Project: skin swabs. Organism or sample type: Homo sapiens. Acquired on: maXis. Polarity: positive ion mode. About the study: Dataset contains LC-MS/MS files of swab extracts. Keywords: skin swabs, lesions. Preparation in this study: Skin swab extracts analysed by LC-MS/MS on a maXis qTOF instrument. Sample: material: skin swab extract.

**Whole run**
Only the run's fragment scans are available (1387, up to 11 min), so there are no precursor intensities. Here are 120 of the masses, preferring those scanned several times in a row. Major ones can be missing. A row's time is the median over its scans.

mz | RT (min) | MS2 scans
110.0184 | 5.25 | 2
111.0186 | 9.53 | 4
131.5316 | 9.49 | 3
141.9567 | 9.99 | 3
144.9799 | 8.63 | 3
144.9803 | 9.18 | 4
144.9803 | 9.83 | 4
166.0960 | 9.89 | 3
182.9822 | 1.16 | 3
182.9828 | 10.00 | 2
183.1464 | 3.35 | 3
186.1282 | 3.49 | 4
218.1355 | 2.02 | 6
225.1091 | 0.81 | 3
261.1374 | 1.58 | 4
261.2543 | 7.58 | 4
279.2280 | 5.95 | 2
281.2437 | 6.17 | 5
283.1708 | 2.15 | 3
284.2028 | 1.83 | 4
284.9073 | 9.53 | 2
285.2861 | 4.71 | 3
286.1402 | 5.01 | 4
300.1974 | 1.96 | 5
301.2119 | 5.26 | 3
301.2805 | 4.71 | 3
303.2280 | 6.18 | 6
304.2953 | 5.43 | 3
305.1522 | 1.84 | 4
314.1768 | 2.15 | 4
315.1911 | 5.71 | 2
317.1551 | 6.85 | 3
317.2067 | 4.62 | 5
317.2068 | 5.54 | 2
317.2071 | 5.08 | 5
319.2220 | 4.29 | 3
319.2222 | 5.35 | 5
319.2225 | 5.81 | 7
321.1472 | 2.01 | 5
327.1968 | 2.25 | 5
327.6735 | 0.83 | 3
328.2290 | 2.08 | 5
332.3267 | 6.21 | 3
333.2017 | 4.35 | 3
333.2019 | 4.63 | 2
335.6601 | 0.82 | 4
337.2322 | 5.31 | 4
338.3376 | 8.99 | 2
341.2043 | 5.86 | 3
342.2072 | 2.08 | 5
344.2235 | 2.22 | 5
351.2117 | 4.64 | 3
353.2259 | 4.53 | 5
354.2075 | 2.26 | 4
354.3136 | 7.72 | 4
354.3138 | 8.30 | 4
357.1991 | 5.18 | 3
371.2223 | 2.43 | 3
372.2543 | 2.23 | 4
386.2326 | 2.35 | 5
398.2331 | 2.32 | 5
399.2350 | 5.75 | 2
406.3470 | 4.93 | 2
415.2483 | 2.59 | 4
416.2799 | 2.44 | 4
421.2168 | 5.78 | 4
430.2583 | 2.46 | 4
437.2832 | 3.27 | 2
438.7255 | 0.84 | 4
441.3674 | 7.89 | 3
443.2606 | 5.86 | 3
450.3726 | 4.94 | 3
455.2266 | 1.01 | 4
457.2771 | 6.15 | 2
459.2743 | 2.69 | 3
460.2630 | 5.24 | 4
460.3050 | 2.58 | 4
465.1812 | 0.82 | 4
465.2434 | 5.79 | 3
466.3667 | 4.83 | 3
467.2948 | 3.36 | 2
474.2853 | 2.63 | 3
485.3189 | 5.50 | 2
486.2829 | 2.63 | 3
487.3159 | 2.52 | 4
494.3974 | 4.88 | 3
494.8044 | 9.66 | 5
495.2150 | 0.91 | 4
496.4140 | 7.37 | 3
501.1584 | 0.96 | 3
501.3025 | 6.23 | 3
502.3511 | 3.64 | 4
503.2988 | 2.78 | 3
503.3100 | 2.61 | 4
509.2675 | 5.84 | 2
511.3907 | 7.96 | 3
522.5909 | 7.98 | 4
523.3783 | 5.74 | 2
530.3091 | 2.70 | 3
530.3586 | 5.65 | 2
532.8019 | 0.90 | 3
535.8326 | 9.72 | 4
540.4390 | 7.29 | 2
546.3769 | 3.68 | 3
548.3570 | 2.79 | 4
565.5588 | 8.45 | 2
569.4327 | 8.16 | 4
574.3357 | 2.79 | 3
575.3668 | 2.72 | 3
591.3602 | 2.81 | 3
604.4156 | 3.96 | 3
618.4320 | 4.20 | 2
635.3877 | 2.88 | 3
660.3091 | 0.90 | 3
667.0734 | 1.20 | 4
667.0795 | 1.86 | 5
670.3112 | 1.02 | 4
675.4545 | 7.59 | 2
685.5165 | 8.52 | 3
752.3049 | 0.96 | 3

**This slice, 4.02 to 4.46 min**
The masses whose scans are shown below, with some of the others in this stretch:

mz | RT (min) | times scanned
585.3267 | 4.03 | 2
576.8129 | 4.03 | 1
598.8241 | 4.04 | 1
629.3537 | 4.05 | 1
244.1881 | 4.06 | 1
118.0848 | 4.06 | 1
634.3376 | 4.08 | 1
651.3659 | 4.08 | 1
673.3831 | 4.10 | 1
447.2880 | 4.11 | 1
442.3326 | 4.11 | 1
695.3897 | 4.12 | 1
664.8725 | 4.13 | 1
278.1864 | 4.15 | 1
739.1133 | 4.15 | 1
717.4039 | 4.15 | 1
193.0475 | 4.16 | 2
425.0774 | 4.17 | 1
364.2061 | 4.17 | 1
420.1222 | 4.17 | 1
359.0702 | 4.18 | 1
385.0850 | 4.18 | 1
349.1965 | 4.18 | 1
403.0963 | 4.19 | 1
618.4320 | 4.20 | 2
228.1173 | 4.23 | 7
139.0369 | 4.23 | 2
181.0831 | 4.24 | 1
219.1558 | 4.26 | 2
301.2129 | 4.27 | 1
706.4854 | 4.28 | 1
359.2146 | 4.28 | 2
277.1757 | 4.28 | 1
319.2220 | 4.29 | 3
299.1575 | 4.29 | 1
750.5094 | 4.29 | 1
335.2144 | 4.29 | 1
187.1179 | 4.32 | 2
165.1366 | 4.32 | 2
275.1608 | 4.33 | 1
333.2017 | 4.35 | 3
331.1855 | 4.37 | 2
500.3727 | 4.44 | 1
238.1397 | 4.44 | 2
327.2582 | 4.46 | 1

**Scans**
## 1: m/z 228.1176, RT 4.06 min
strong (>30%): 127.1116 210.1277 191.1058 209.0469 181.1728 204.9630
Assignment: Ion formula probably C9H19NNaO4+. Another ion of the same compound would help confirm this.

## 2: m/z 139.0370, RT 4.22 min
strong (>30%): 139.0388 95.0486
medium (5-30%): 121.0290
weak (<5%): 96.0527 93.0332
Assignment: Ion formula probably C7H7O3+. Estimated probability 0.85.
Peaks: 93.0332 = C6H5O+ (loss of CH2O2) | 95.0486 = C6H7O+ (loss of CO2) | 121.0290 = C7H5O2+ (loss of H2O) | 139.0388 = C7H7O3+ (precursor)
Candidates for C7H6O3 [M+H]+, with the chance of each: 4-Hydroxybenzoic acid, O=C(O)c1ccc(O)cc1: 0.08 | Salicylic acid, O=C(O)c1ccccc1O: 0.04 | 3-hydroxybenzoic acid, O=C(O)c1cccc(O)c1: 0.03 | 1,3-dioxaspiro[3.5]nona-6,7-dien-2-one, O=C1OC2(CC=C=CC2)O1: 0.03 | not listed: 0.82

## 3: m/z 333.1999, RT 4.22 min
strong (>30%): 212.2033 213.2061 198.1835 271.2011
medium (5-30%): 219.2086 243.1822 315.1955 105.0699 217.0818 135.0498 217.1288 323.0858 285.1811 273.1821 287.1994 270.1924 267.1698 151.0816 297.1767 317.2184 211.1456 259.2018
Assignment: Ion formula probably C20H27O4+. The selected precursor is its M+2 isotope peak.

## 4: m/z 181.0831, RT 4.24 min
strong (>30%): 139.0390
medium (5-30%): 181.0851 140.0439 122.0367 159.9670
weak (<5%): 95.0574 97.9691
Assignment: Ion formula probably C8H14NaO3+. A better scan would help confirm this. Some main peaks are unassigned, so the spectrum may be mixed.

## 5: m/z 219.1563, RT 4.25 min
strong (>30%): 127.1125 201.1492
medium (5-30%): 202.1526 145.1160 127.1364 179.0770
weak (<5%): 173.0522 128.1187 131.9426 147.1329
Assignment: A weak lead: MG 8:0, C11H22O4, [M+H]+. Estimated probability 0.60.
Peaks: 127.1125 = C8H15O+ (loss of C3H8O3) | 201.1492 = C11H21O3+ (loss of H2O)

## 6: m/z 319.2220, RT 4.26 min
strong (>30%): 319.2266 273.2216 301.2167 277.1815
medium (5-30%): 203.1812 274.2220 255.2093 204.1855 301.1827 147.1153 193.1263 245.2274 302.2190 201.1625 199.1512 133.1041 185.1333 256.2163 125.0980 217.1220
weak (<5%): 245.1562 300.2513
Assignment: Ion formula probably C20H31O3+. Estimated probability 0.80.
Peaks: 147.1153 = C11H15+ (loss of C9H16O3) | 185.1333 = C14H17+ (loss of C6H14O3) | 201.1625 = C15H21+ (loss of C5H10O3) | 203.1812 = C15H23+ (loss of C5H8O3) | 217.1220 = C14H17O2+ (loss of C6H14O) | 245.1562 = C16H21O2+ (loss of C4H10O) | 245.2274 = C18H29+ (loss of C2H2O3) | 255.2093 = C19H27+ (loss of CH2O2 + H2O) | 273.2216 = C19H29O+ (loss of CH2O2) | 277.1815 = C17H25O3+ (loss of C3H6) | 301.2167 = C20H29O2+ (loss of H2O) | 319.2266 = C20H31O3+ (precursor)
Candidates for C20H30O3 [M+H]+, with the chance of each: Isosteviol, CC12CCC3C(CCC4C(C)(C(=O)O)CCCC34C)(CC1=O)C2: 0.17 | not listed: 0.83

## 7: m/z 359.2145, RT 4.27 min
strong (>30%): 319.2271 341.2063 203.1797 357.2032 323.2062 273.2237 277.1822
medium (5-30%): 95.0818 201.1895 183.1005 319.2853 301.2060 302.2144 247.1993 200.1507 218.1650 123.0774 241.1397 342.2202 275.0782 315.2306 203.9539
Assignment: Ion formula probably C20H32NaO4+. A better scan would help confirm this. Estimated probability 0.72.
Peaks: 123.0774 = C6H12NaO+ | 203.1797 = C15H23+ (loss of C5H9NaO4) | 241.1397 = C11H22NaO4+ (loss of C9H10) | 273.2237 = C19H29O+ (loss of CH3NaO3) | 277.1822 = C17H25O3+ (loss of C3H7NaO) | 315.2306 = C19H32NaO2+ (loss of CO2) | 341.2063 = C20H30NaO3+ (loss of H2O)

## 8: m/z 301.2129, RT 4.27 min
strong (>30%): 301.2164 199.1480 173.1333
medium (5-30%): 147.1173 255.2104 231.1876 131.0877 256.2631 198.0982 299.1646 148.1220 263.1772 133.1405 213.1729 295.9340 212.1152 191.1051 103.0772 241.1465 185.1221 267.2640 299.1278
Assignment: Ion formula probably C20H29O2+. A better scan would help confirm this.

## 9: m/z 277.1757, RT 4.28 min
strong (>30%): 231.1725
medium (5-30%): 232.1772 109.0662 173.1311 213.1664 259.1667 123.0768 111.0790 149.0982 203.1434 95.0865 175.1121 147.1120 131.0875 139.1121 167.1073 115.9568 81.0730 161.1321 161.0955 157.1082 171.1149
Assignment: Ion formula probably C17H25O3+. Estimated probability 0.80.
Peaks: 95.0865 = C7H11+ (loss of C10H14O3) | 109.0662 = C7H9O+ (loss of C10H16O2) | 111.0790 = C7H11O+ (loss of C10H14O2) | 139.1121 = C9H15O+ (loss of C8H10O2) | 161.0955 = C11H13O+ (loss of C6H12O2) | 161.1321 = C12H17+ (loss of C5H8O3) | 167.1073 = C10H15O2+ (loss of C7H10O) | 171.1149 = C13H15+ (loss of C4H10O3) | 173.1311 = C13H17+ (loss of C4H8O3) | 175.1121 = C12H15O+ (loss of C5H10O2) | 203.1434 = C14H19O+ (loss of C3H6O2) | 231.1725 = C16H23O+ (loss of CH2O2) | 259.1667 = C17H23O2+ (loss of H2O)

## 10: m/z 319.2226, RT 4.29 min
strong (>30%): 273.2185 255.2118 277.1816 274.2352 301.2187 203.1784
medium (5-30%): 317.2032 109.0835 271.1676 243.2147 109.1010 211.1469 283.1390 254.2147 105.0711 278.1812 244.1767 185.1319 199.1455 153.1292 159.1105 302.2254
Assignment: The ion is C20H31O3+. A better scan would help confirm this. Estimated probability 0.92.
Peaks: 105.0711 = C8H9+ | 109.1010 = C8H13+ | 185.1319 = C14H17+ (loss of C6H14O3) | 199.1455 = C15H19+ (loss of C5H12O3) | 203.1784 = C15H23+ (loss of C5H8O3) | 255.2118 = C19H27+ (loss of CH2O2 + H2O) | 271.1676 = C18H23O2+ | 273.2185 = C19H29O+ (loss of CH2O2) | 277.1816 = C17H25O3+ (loss of C3H6) | 301.2187 = C20H29O2+ (loss of H2O)

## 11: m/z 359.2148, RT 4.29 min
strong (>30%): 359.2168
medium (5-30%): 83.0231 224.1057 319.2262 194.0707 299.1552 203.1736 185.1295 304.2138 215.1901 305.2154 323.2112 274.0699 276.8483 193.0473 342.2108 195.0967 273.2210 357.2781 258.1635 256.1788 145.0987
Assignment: Ion formula probably C20H32NaO4+. A better scan would help confirm this.

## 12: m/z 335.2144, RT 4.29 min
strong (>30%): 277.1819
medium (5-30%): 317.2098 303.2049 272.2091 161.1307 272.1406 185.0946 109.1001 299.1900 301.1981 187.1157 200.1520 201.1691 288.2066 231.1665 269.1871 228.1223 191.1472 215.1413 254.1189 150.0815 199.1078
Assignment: Ion formula probably C20H29O4+. The selected precursor is its M+2 isotope peak.

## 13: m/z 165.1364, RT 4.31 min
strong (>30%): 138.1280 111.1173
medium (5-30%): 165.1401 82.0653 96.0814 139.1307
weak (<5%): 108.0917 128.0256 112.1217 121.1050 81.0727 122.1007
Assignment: Ion formula probably C10H17N2+. A better scan would help confirm this. Estimated probability 0.51.
Peaks: 82.0653 = C5H8N+ (loss of C5H9N) | 96.0814 = C6H10N+ (loss of C4H7N) | 111.1173 = C8H15+ (loss of C2H2N2) | 138.1280 = C9H16N+ (loss of HCN) | 165.1401 = C10H17N2+ (precursor)
Candidates for C10H16N2 [M+H]+, with the chance of each: 2,5-diisocyano-2,5-dimethylhexane, [C-]#[N+]C(C)(C)CCC(C)(C)[N+]#[C-]: 0.16 | 1,8-diisocyanooctane, [C-]#[N+]CCCCCCCC[N+]#[C-]: 0.07 | 2,2,5,5-tetramethylhexanedinitrile, CC(C)(C#N)CCC(C)(C)C#N: 0.05 | not listed: 0.72

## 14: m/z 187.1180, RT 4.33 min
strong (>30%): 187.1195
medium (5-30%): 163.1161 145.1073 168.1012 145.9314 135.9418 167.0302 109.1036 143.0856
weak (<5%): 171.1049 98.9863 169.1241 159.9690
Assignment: Ion formula probably C10H16N2Na+. Another ion of the same compound would help confirm this.

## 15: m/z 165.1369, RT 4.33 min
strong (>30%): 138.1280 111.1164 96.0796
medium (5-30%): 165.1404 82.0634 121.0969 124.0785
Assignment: Ion formula probably C10H17N2+. A better scan would help confirm this. Estimated probability 0.61.
Peaks: 82.0634 = C5H8N+ (loss of C5H9N) | 96.0796 = C6H10N+ (loss of C4H7N) | 111.1164 = C8H15+ (loss of C2H2N2) | 138.1280 = C9H16N+ (loss of HCN)
Candidates for C10H16N2 [M+H]+, with the chance of each: 2,5-diisocyano-2,5-dimethylhexane, [C-]#[N+]C(C)(C)CCC(C)(C)[N+]#[C-]: 0.19 | 1,8-diisocyanooctane, [C-]#[N+]CCCCCCCC[N+]#[C-]: 0.08 | 2,2,5,5-tetramethylhexanedinitrile, CC(C)(C#N)CCC(C)(C)C#N: 0.06 | 2,5-diisocyano-2,4-dimethylhexane, [C-]#[N+]C(C)C(C)CC(C)(C)[N+]#[C-]: 0.03 | not listed: 0.64

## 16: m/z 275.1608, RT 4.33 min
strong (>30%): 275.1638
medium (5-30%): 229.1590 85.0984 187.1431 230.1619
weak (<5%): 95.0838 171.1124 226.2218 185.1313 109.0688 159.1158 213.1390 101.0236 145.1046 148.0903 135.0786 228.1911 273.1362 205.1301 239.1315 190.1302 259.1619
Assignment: The ion is C17H23O3+. A better scan would help confirm this.

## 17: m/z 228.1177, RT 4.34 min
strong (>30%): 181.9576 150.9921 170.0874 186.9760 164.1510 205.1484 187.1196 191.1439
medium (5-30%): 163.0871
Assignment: The ion is C9H19NNaO4+. Another ion of the same compound would help confirm this.

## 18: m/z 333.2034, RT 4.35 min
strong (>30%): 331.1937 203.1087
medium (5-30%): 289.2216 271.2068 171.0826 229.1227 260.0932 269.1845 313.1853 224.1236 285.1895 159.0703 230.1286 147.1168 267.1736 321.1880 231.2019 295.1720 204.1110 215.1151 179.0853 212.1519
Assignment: The ion is C20H29O4+. A better scan would help confirm this.

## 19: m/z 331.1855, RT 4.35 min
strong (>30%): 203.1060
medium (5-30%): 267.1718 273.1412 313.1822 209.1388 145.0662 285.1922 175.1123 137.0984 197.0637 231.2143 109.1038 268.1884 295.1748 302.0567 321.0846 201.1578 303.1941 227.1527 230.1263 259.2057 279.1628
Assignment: Ranked ion formulas (unconfirmed): C15H27N2O6+, score 0.11. Mass differences fit CH2O2 + H2O to 267.1718.

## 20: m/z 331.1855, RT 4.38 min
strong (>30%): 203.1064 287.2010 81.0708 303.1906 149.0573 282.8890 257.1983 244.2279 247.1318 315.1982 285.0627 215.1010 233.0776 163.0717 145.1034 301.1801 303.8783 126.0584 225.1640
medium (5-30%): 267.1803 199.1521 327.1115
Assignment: Mass differences fit CO to 303.1906. By mass alone: 81.0708 C6H9+.

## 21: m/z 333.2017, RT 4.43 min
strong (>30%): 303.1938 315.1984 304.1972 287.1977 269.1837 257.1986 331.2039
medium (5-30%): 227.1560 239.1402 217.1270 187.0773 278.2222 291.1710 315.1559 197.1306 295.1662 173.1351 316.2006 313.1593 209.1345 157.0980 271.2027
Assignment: The ion is C20H29O4+. A better scan would help confirm this.

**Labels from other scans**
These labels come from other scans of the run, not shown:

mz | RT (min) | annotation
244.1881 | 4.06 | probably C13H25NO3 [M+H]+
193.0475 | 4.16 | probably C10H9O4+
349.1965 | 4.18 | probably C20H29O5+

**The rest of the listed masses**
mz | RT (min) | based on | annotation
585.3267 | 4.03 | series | likely a PEG-type polymer or detergent, in a series with steps of C2H4O
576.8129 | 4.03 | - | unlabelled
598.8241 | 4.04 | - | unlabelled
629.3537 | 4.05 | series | likely a PEG-type polymer or detergent, in a series with steps of C2H4O
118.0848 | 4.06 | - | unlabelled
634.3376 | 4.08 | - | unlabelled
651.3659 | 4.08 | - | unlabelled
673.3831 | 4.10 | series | likely a PEG-type polymer or detergent, in a series with steps of C2H4O
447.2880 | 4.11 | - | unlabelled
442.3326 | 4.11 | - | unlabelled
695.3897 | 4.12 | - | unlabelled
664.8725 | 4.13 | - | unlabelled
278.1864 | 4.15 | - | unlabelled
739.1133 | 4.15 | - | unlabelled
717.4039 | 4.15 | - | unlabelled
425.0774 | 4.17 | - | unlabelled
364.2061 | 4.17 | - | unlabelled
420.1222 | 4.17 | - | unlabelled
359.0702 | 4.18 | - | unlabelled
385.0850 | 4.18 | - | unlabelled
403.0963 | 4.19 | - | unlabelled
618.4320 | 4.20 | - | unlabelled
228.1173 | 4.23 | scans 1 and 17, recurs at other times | tentatively C9H19NNaO4+ (perhaps background, or a peak's tail)
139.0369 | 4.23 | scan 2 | tentatively C7H7O3+
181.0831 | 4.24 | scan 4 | tentatively C8H14NaO3+ (the spectrum may be mixed)
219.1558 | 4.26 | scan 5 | tentatively MG 8:0, C11H22O4 [M+H]+
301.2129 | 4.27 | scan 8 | tentatively C20H29O2+
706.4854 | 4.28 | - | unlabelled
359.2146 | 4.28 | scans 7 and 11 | tentatively C20H32NaO4+
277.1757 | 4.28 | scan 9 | tentatively C17H25O3+
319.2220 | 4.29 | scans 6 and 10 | tentatively C20H31O3+
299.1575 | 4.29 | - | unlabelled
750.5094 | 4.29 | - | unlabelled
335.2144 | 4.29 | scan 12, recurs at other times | perhaps an isotope peak of C20H29O4+ (perhaps background, or a peak's tail)
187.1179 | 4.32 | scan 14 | tentatively C10H16N2Na+
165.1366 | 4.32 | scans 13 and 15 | tentatively C10H17N2+
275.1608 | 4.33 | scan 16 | probably C17H23O3+
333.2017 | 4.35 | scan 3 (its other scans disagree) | perhaps an isotope peak of C20H27O4+
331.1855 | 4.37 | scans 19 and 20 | unlabelled
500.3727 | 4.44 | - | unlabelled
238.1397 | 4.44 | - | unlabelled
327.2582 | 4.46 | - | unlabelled